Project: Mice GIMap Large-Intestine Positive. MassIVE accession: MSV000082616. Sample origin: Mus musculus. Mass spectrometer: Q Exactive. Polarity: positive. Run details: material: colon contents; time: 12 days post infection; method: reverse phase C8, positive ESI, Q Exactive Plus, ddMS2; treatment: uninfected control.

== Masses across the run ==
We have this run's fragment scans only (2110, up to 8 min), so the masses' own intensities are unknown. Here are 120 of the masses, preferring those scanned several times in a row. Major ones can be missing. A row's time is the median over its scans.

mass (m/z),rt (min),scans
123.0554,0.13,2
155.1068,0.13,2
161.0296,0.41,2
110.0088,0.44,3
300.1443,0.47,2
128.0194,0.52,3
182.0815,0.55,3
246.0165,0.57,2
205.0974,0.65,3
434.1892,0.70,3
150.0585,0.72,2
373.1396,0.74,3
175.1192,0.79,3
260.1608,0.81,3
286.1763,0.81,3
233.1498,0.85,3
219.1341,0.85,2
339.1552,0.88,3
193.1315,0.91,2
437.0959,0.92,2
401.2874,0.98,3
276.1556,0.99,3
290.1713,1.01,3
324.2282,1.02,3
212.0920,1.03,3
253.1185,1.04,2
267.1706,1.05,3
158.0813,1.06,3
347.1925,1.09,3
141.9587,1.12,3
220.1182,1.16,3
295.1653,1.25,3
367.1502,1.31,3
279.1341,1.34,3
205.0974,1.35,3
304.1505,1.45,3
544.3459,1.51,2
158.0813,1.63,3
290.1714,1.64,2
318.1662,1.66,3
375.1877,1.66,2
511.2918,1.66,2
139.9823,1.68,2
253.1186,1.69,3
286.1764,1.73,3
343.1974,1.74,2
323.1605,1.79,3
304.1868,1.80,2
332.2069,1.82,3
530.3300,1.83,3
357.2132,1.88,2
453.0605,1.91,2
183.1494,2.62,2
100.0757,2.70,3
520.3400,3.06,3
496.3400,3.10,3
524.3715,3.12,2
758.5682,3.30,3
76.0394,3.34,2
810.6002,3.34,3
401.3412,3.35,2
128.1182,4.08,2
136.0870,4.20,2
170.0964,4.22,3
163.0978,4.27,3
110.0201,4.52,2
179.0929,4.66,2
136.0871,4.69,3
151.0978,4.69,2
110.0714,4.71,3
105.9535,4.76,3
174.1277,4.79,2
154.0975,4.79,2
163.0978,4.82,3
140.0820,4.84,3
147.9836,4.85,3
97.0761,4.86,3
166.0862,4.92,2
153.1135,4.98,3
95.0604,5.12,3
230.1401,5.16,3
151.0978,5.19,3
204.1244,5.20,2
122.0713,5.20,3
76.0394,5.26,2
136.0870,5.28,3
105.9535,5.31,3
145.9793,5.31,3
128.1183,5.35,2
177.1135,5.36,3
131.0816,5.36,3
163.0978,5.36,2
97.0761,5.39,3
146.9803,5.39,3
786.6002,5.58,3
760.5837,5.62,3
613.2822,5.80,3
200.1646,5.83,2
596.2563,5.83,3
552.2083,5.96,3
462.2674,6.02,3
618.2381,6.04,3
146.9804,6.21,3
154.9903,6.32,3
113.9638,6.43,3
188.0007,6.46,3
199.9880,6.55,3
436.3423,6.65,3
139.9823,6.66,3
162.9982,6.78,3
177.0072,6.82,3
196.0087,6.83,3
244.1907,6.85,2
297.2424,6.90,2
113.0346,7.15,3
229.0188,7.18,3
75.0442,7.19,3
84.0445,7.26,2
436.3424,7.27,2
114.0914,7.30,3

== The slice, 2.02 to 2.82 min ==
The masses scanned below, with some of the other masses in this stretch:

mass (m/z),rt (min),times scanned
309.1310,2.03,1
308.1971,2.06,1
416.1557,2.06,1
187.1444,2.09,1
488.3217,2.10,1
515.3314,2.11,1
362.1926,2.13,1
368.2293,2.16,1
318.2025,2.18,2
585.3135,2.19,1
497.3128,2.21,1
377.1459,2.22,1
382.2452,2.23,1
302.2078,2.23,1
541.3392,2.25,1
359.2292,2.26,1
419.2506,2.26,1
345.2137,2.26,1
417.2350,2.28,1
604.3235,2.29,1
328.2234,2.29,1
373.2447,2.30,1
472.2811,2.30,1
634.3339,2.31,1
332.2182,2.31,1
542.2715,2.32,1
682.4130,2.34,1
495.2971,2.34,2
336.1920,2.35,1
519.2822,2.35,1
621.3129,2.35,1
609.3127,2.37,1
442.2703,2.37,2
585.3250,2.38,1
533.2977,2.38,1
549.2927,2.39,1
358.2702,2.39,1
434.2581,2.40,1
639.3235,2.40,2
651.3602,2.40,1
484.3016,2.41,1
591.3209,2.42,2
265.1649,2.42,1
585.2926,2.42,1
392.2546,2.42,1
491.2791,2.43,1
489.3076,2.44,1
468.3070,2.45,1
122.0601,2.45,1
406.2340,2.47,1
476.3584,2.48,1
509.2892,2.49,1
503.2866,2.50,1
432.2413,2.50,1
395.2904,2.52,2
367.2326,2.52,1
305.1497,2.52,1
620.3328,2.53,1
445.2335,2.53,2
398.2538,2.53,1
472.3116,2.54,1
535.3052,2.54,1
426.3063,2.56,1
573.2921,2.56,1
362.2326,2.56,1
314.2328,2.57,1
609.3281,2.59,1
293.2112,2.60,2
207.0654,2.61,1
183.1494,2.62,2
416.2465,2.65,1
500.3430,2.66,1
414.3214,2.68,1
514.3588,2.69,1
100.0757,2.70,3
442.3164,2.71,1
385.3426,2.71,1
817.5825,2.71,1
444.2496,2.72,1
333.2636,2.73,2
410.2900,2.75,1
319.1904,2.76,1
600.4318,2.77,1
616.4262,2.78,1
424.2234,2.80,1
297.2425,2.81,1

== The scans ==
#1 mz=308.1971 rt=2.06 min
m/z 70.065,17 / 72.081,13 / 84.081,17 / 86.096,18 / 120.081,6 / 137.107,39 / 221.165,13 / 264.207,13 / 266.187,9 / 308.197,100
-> C16H26N3O3+; most likely C16H25N3O3 as [M+H]+. No structure assigned. (p = 0.75) Likely class: Carboxylic acids and derivatives.

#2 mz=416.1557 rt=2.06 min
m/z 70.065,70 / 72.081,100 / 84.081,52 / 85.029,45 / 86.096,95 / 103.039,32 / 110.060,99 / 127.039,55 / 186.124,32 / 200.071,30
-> C18H26NO10+; most likely C18H25NO10 as [M+H]+. No structure assigned. (p = 0.95).
Chance of each structure for C18H25NO10 [M+H]+: CC(O)(CC(=O)O)CC(=O)OCC1OC(Oc2ccc(N)cc2)C(O)C(O)C1O (in silico): 0.10 | other: 0.90

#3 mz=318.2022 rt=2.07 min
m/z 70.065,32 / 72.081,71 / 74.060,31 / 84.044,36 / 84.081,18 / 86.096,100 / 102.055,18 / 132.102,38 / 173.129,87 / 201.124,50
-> C14H28N3O5+; most likely C14H27N3O5 as [M+H]+. No structure assigned. (p = 0.97).
Chance of each structure for C14H27N3O5 [M+H]+: Val-Thr-Val, CC(C)C(N)C(=O)NC(C(=O)NC(C(=O)O)C(C)C)C(C)O: 0.26 | other: 0.74

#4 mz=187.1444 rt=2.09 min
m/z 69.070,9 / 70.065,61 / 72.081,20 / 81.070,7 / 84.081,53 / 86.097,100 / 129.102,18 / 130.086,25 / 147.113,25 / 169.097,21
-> Composition C9H19N2O2+; not identified further. (p = 0.98) Likely class: Carboxylic acids and derivatives.

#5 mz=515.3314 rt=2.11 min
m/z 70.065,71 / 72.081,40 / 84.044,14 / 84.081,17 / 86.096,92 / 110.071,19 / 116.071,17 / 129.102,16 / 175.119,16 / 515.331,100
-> Tentative composition C22H43N8O6+. (p = 0.52)

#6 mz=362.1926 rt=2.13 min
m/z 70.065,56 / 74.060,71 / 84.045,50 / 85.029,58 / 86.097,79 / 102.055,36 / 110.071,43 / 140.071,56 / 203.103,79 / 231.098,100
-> C15H28N3O7+; most likely C15H27N3O7 as [M+H]+. No structure assigned. (p = 0.97). Likely class: Polypeptides.
Chance of each structure for C15H27N3O7 [M+H]+: Thr-Glu-Leu, CC(C)CC(NC(=O)C(CCC(=O)O)NC(=O)C(N)C(C)O)C(=O)O: 0.25 | Thr-Glu-Ile, CCC(C)C(NC(=O)C(CCC(=O)O)NC(=O)C(N)C(C)O)C(=O)O: 0.09 | other: 0.66

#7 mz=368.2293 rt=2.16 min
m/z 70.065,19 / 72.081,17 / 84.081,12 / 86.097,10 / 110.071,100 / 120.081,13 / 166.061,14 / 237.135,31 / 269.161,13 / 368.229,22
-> C17H30N5O4+; most likely C17H29N5O4 as [M+H]+. No structure assigned. (p = 0.94). Likely class: Polypeptides.
Chance of each structure for C17H29N5O4 [M+H]+: CCC(C)C(NC(=O)C(Cc1cnc[nH]1)NC(=O)C(N)C(C)C)C(=O)O: 0.14 | CC(C)CC(NC(=O)C(Cc1cnc[nH]1)NC(=O)C(N)C(C)C)C(=O)O: 0.07 | other: 0.79

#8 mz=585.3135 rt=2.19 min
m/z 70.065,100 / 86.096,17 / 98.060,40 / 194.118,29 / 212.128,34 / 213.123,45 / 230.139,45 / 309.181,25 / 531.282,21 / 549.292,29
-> C27H45N4O10+; most likely C27H44N4O10 as [M+H]+. No structure assigned. (p = 0.84).
Chance of each structure for C27H44N4O10 [M+H]+: CC(C)CC(NCC(=O)C(O)C(O)C(O)CO)C(=O)N1CCCC1C(=O)N1CCCC1C(=O)N1CCCC1C(=O)O (in silico): 0.11 | CCC(C)C(NCC(=O)C(O)C(O)C(O)CO)C(=O)N1CCCC1C(=O)N1CCCC1C(=O)N1CCCC1C(=O)O (in silico): 0.03 | other: 0.86

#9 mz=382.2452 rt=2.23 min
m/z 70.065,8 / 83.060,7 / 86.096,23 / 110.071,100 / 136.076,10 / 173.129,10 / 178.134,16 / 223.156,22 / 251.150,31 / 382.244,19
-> [M+H]+ of C18H31N5O4; a weak lead is CCC(C)C(NC(=O)C(Cc1cnc[nH]1)NC(=O)C(N)CC(C)C)C(=O)O or something close to it. (p = 0.52) Likely class: Polypeptides.

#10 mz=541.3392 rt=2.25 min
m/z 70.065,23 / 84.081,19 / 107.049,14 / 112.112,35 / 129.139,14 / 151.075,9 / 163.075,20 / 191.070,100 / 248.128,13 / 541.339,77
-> C30H45N4O5+; most likely C30H44N4O5 as [M+H]+. No structure assigned. (p = 0.88)

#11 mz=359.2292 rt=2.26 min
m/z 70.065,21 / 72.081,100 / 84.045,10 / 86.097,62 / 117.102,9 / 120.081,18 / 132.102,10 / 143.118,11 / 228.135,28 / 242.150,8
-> [M+H]+ of C16H30N4O5; a weak lead is Leu-Gln-Val, CC(C)CC(N)C(=O)NC(CCC(N)=O)C(=O)NC(C(=O)O)C(C)C or something close to it. (p = 0.52).
Chance of each structure for C16H30N4O5 [M+H]+: Leu-Gln-Val, CC(C)CC(N)C(=O)NC(CCC(N)=O)C(=O)NC(C(=O)O)C(C)C: 0.07 | Val-Gln-Ile, CCC(C)C(NC(=O)C(CCC(N)=O)NC(=O)C(N)C(C)C)C(=O)O: 0.05 | Val-Gln-Leu, CC(C)CC(NC(=O)C(CCC(N)=O)NC(=O)C(N)C(C)C)C(=O)O: 0.04 | other: 0.84

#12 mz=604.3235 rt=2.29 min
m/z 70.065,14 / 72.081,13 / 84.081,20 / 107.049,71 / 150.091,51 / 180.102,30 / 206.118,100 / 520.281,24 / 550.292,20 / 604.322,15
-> Tentative composition C31H46N3O9+. (p = 0.59).
Chance of each structure for C31H45N3O9 [M+H]+: O=C(CCc1ccc(O)cc1)NCCCN(CCCCNCC(=O)C(O)C(O)C(O)CO)C(=O)CCc1ccc(O)cc1 (in silico): 0.14 | other: 0.86

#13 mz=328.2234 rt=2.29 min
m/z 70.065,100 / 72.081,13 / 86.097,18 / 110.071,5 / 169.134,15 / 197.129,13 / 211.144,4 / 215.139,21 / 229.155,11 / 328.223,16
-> C16H30N3O4+; most likely C16H29N3O4 as [M+H]+. No structure assigned. (p = 0.98).
Chance of each structure for C16H29N3O4 [M+H]+: Ile-Pro-Val, CCC(C)C(N)C(=O)N1CCCC1C(=O)NC(C(=O)O)C(C)C: 0.28 | Leu-Pro-Val, CC(C)CC(N)C(=O)N1CCCC1C(=O)NC(C(=O)O)C(C)C: 0.10 | CCC(C)C(NC(=O)C1CCCN1C(=O)C(N)C(C)C)C(=O)O: 0.03 | other: 0.59

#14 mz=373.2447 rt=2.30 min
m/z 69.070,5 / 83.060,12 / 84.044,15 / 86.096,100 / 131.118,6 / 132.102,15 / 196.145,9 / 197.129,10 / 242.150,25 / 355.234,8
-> [M+H]+ of C17H32N4O5; a weak lead is Gln-Leu-Ile, CCC(C)C(NC(=O)C(CC(C)C)NC(=O)C(N)CCC(N)=O)C(=O)O or something close to it. (p = 0.51) Likely class: Carboxylic acids and derivatives.

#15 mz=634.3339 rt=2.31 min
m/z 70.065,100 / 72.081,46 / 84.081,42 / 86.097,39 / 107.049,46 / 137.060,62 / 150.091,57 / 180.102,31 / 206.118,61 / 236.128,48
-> Ranked ion formulas (unconfirmed): C32H48N3O10+, score 0.52. The first would be C32H47N3O10 as [M+H]+. Low-mass fragments fit 150.091 C9H12NO+, 137.060 C8H9O2+, 107.049 C7H7O+, 72.081 C4H10N+, 70.065 C4H8N+.

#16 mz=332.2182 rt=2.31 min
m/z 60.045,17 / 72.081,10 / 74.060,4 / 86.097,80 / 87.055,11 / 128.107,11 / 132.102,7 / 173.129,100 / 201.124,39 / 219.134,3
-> C15H30N3O5+; most likely C15H29N3O5 as [M+H]+. No structure assigned. (p = 0.98). Likely class: Carboxylic acids and derivatives.
Chance of each structure for C15H29N3O5 [M+H]+: Ser-Ile-Ile, CCC(C)C(NC(=O)C(NC(=O)C(N)CO)C(C)CC)C(=O)O: 0.16 | Ser-Ile-Leu, CCC(C)C(NC(=O)C(N)CO)C(=O)NC(CC(C)C)C(=O)O: 0.10 | Ser-Leu-Leu, CC(C)CC(NC(=O)C(CC(C)C)NC(=O)C(N)CO)C(=O)O: 0.04 | Ser-Leu-Ile, CCC(C)C(NC(=O)C(CC(C)C)NC(=O)C(N)CO)C(=O)O: 0.04 | other: 0.66

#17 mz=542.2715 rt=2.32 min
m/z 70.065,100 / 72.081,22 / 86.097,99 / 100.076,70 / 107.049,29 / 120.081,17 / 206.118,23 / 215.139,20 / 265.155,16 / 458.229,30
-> C25H40N3O10+; most likely C25H39N3O10 as [M+H]+. No structure assigned. (p = 0.88). Likely class: Carboxylic acids and derivatives.
Chance of each structure for C25H39N3O10 [M+H]+: CCC(C)C(NC(=O)C(NCC(=O)C(O)C(O)C(O)CO)C(C)O)C(=O)NC(Cc1ccccc1)C(=O)O (in silico): 0.17 | other: 0.83

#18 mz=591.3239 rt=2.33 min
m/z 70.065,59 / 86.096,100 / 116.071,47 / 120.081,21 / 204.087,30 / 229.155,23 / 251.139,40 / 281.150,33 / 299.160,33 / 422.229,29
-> C26H47N4O11+; most likely C26H46N4O11 as [M+H]+. No structure assigned. (p = 0.74)

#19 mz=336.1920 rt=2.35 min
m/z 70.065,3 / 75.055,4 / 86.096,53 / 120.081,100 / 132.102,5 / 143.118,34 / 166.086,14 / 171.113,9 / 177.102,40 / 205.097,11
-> [M+H]+ of C17H25N3O4; a weak lead is Gly-Leu-Phe, CC(C)CC(NC(=O)CN)C(=O)NC(Cc1ccccc1)C(=O)O or something close to it. (p = 0.52).
Chance of each structure for C17H25N3O4 [M+H]+: Gly-Leu-Phe, CC(C)CC(NC(=O)CN)C(=O)NC(Cc1ccccc1)C(=O)O: 0.29 | Gly-Phe-Leu, CC(C)CC(NC(=O)C(Cc1ccccc1)NC(=O)CN)C(=O)O: 0.05 | Gly-Phe-Ile, CCC(C)C(NC(=O)C(Cc1ccccc1)NC(=O)CN)C(=O)O: 0.05 | Gly-Ile-Phe, CCC(C)C(NC(=O)CN)C(=O)NC(Cc1ccccc1)C(=O)O: 0.05 | other: 0.56

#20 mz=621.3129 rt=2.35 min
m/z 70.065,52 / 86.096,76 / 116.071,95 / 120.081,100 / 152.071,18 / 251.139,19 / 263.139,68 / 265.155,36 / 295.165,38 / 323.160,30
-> C30H45N4O10+; most likely C30H44N4O10 as [M+H]+. No structure assigned. (p = 0.87)

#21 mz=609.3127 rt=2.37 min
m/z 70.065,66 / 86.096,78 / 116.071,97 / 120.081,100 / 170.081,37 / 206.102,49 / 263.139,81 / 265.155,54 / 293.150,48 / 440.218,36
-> C29H45N4O10+; most likely C29H44N4O10 as [M+H]+. No structure assigned. (p = 0.89) Likely class: Carboxylic acids and derivatives.

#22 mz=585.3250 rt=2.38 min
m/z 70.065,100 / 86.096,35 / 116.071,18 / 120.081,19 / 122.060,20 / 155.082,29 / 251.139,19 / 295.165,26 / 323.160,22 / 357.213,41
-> Tentative composition C26H45N6O9+. (p = 0.52).
Chance of each structure for C26H44N6O9 [M+H]+: CC(C)CC(NC(=O)C(CCC(N)=O)NC(=O)C1CCCN1C(=O)C(N)C(C)C)C(=O)NC(CCC(=O)O)C(=O)O: 0.06 | CCC(C)C(N)C(=O)NC(CC(=O)O)C(=O)N1CCCC1C(=O)NC(CCC(N)=O)C(=O)NC(CC(C)C)C(=O)O (in silico): 0.05 | other: 0.89

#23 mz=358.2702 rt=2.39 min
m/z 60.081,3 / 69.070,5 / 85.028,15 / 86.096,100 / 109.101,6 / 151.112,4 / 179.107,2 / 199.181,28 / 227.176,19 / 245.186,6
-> C18H36N3O4+; most likely C18H35N3O4 as [M+H]+. No structure assigned. (p = 0.96).
Chance of each structure for C18H35N3O4 [M+H]+: Leu-leu-leu, CC(C)CC(N)C(=O)NC(CC(C)C)C(=O)NC(CC(C)C)C(=O)O: 0.15 | Ile-Ile-Ile, CCC(C)C(N)C(=O)NC(C(=O)NC(C(=O)O)C(C)CC)C(C)CC: 0.04 | other: 0.81

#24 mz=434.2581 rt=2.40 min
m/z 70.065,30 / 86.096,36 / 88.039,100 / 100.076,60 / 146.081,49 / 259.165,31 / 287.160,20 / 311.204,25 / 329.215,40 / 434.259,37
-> Tentative composition C21H40NO6S+. This spectrum alone may not be enough to confirm it. (p = 0.64)

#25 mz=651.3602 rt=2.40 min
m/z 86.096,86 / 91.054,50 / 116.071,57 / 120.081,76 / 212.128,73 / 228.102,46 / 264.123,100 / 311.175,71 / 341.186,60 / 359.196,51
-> Tentative composition C32H51N4O10+. (p = 0.64)

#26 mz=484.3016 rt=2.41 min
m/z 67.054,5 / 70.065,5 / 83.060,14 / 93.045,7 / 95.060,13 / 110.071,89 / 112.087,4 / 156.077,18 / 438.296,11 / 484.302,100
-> C24H42N3O7+; most likely C24H41N3O7 as [M+H]+. No structure assigned. (p = 0.77) Likely class: Carboxylic acids and derivatives. This scan alone may not settle the call.

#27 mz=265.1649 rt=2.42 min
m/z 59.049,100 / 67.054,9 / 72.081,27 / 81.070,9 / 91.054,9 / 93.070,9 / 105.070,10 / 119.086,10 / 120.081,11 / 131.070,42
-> Low-mass fragments fit 131.070 C6H11O3+, 120.081 C8H10N+, 72.081 C4H10N+, 59.049 C3H7O+.

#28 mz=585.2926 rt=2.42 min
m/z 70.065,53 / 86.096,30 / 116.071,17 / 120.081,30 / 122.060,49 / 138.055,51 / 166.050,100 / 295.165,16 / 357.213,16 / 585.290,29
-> Comes out with scan 20, and together they fit one molecule, C30H44N4O10, as [M+H]+ there and [M+H-2H2O]+ here. Without that clue: Ranked ion formulas (unconfirmed): C30H41N4O8+, score 0.13. Low-mass fragments fit 138.055 C7H8NO2+, 122.060 C7H8NO+, 120.081 C8H10N+, 86.096 C5H12N+, 70.065 C4H8N+.

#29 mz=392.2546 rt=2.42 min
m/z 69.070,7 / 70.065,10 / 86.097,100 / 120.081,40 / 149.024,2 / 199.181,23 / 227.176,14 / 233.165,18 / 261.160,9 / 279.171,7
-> [M+H]+ of C21H33N3O4; a weak lead is Leu-Leu-Phe, CC(C)CC(N)C(=O)NC(CC(C)C)C(=O)NC(Cc1ccccc1)C(=O)O or something close to it. (p = 0.52). Likely class: Polypeptides.
Chance of each structure for C21H33N3O4 [M+H]+: Leu-Leu-Phe, CC(C)CC(N)C(=O)NC(CC(C)C)C(=O)NC(Cc1ccccc1)C(=O)O: 0.21 | Ile-Leu-Phe, CCC(C)C(N)C(=O)NC(CC(C)C)C(=O)NC(Cc1ccccc1)C(=O)O: 0.05 | Leu-Ile-Phe, CCC(C)C(NC(=O)C(N)CC(C)C)C(=O)NC(Cc1ccccc1)C(=O)O: 0.05 | Ile-Ile-Phe, CCC(C)C(N)C(=O)NC(C(=O)NC(Cc1ccccc1)C(=O)O)C(C)CC: 0.04 | other: 0.65

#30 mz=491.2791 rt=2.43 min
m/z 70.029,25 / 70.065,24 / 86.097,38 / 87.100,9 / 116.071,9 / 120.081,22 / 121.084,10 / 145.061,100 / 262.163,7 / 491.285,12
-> Low-mass fragments fit 145.061 C5H9N2O3+, 120.081 C8H10N+, 86.097 C5H12N+, 70.065 C4H8N+, 70.029 C3H4NO+.

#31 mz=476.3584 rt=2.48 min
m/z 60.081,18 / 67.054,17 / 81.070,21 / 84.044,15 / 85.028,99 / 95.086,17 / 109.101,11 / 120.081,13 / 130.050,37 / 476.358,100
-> Tentatively the lipid CAR 18:0;O3 (C25H49NO7, [M+H]+). (p = 0.79)

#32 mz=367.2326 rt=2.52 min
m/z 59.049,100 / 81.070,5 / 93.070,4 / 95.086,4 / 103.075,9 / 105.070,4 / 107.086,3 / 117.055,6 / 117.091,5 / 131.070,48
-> C17H35O8+; most likely C17H34O8 as [M+H]+. No structure assigned. (p = 0.76)

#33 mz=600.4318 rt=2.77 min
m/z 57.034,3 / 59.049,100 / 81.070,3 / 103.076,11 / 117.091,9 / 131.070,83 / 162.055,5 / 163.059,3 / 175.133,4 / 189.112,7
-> Ranked ion formulas (unconfirmed): C29H62NO11+, score 0.42. Low-mass fragments fit 131.070 C6H11O3+, 117.091 C6H13O2+, 103.076 C5H11O2+, 59.049 C3H7O+.

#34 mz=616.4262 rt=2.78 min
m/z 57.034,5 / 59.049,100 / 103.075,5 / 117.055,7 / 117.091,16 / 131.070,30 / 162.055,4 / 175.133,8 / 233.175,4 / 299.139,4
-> Tentative composition C29H62NO12+. (p = 0.72)

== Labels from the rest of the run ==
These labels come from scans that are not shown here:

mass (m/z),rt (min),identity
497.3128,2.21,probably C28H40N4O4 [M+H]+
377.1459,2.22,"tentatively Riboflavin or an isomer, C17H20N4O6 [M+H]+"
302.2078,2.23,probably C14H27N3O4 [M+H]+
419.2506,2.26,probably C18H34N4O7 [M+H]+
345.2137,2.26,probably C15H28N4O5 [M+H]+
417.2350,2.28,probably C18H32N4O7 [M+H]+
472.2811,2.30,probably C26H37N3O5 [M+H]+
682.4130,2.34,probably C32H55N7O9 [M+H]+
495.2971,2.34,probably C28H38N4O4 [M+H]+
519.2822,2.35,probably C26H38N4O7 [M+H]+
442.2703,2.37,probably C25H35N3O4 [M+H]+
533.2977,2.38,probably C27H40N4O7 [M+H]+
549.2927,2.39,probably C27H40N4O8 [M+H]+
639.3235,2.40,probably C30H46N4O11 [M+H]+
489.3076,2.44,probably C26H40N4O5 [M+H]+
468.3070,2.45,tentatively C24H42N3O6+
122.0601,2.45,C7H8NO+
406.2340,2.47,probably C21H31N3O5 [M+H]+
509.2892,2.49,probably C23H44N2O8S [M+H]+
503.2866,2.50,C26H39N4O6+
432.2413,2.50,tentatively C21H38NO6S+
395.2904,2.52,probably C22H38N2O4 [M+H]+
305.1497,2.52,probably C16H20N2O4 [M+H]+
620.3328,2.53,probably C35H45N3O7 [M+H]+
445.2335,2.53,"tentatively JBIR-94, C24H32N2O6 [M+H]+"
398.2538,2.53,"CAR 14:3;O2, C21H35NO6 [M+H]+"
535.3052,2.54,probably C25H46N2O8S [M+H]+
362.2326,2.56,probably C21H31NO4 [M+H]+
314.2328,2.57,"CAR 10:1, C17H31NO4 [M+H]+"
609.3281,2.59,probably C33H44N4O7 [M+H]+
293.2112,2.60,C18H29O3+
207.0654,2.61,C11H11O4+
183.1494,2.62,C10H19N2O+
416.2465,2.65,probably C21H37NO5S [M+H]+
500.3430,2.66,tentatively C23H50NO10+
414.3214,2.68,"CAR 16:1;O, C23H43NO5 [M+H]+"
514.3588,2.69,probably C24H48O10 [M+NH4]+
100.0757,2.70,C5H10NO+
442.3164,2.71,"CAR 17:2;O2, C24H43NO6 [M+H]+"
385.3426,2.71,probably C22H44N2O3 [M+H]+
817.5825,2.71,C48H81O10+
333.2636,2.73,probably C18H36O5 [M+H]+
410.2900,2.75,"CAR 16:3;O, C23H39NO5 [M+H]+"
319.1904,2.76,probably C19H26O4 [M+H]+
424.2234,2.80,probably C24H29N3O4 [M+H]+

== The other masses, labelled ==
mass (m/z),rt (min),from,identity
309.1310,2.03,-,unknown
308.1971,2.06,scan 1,probably C16H25N3O3 [M+H]+
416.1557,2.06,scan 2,probably C18H25NO10 [M+H]+
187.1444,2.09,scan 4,C9H19N2O2+
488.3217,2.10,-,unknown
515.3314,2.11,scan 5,tentatively C22H43N8O6+
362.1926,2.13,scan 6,probably C15H27N3O7 [M+H]+
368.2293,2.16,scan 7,probably C17H29N5O4 [M+H]+
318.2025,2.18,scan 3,probably C14H27N3O5 [M+H]+
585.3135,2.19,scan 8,probably C27H44N4O10 [M+H]+
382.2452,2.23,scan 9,"tentatively CCC(C)C(NC(=O)C(Cc1cnc[nH]1)NC(=O)C(N)CC(C)C)C(=O)O or an isomer, C18H31N5O4 [M+H]+"
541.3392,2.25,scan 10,probably C30H44N4O5 [M+H]+
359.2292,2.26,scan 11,"tentatively Leu-Gln-Val or an isomer, C16H30N4O5 [M+H]+"
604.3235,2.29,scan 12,tentatively C31H46N3O9+
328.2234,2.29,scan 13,probably C16H29N3O4 [M+H]+
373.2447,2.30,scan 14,"tentatively Gln-Leu-Ile or an isomer, C17H32N4O5 [M+H]+"
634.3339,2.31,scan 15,unknown
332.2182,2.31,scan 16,probably C15H29N3O5 [M+H]+
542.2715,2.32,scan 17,probably C25H39N3O10 [M+H]+
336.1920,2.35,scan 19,"tentatively Gly-Leu-Phe or an isomer, C17H25N3O4 [M+H]+"
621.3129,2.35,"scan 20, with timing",probably [M+H-H2O]+ of the molecule that gives 639.3235 (C30H46N4O11)
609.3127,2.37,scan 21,probably C29H44N4O10 [M+H]+
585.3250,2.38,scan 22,tentatively C26H45N6O9+
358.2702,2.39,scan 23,probably C18H35N3O4 [M+H]+
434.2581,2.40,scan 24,tentatively C21H40NO6S+
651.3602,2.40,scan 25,tentatively C32H51N4O10+
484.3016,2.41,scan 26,probably C24H41N3O7 [M+H]+
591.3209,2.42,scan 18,probably C26H46N4O11 [M+H]+
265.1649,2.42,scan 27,unknown
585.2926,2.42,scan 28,unknown
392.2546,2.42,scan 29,"tentatively Leu-Leu-Phe or an isomer, C21H33N3O4 [M+H]+"
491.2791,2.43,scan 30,unknown
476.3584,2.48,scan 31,"tentatively CAR 18:0;O3, C25H49NO7 [M+H]+"
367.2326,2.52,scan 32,probably C17H34O8 [M+H]+
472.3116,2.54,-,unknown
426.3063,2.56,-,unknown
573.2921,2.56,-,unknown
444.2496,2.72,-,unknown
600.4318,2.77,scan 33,unknown
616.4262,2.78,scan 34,tentatively C29H62NO12+
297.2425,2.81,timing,probably [M+H-2H2O]+ of the molecule that gives 333.2636 (C18H36O5)

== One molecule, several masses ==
- At 2.40 min, 2 masses probably come from one molecule, C30H46N4O11: 639.3235 [M+H]+ and 621.3129 [M+H-H2O]+.
- At 2.73 min, 2 masses probably come from one molecule, C18H36O5: 333.2636 [M+H]+ and 297.2425 [M+H-2H2O]+.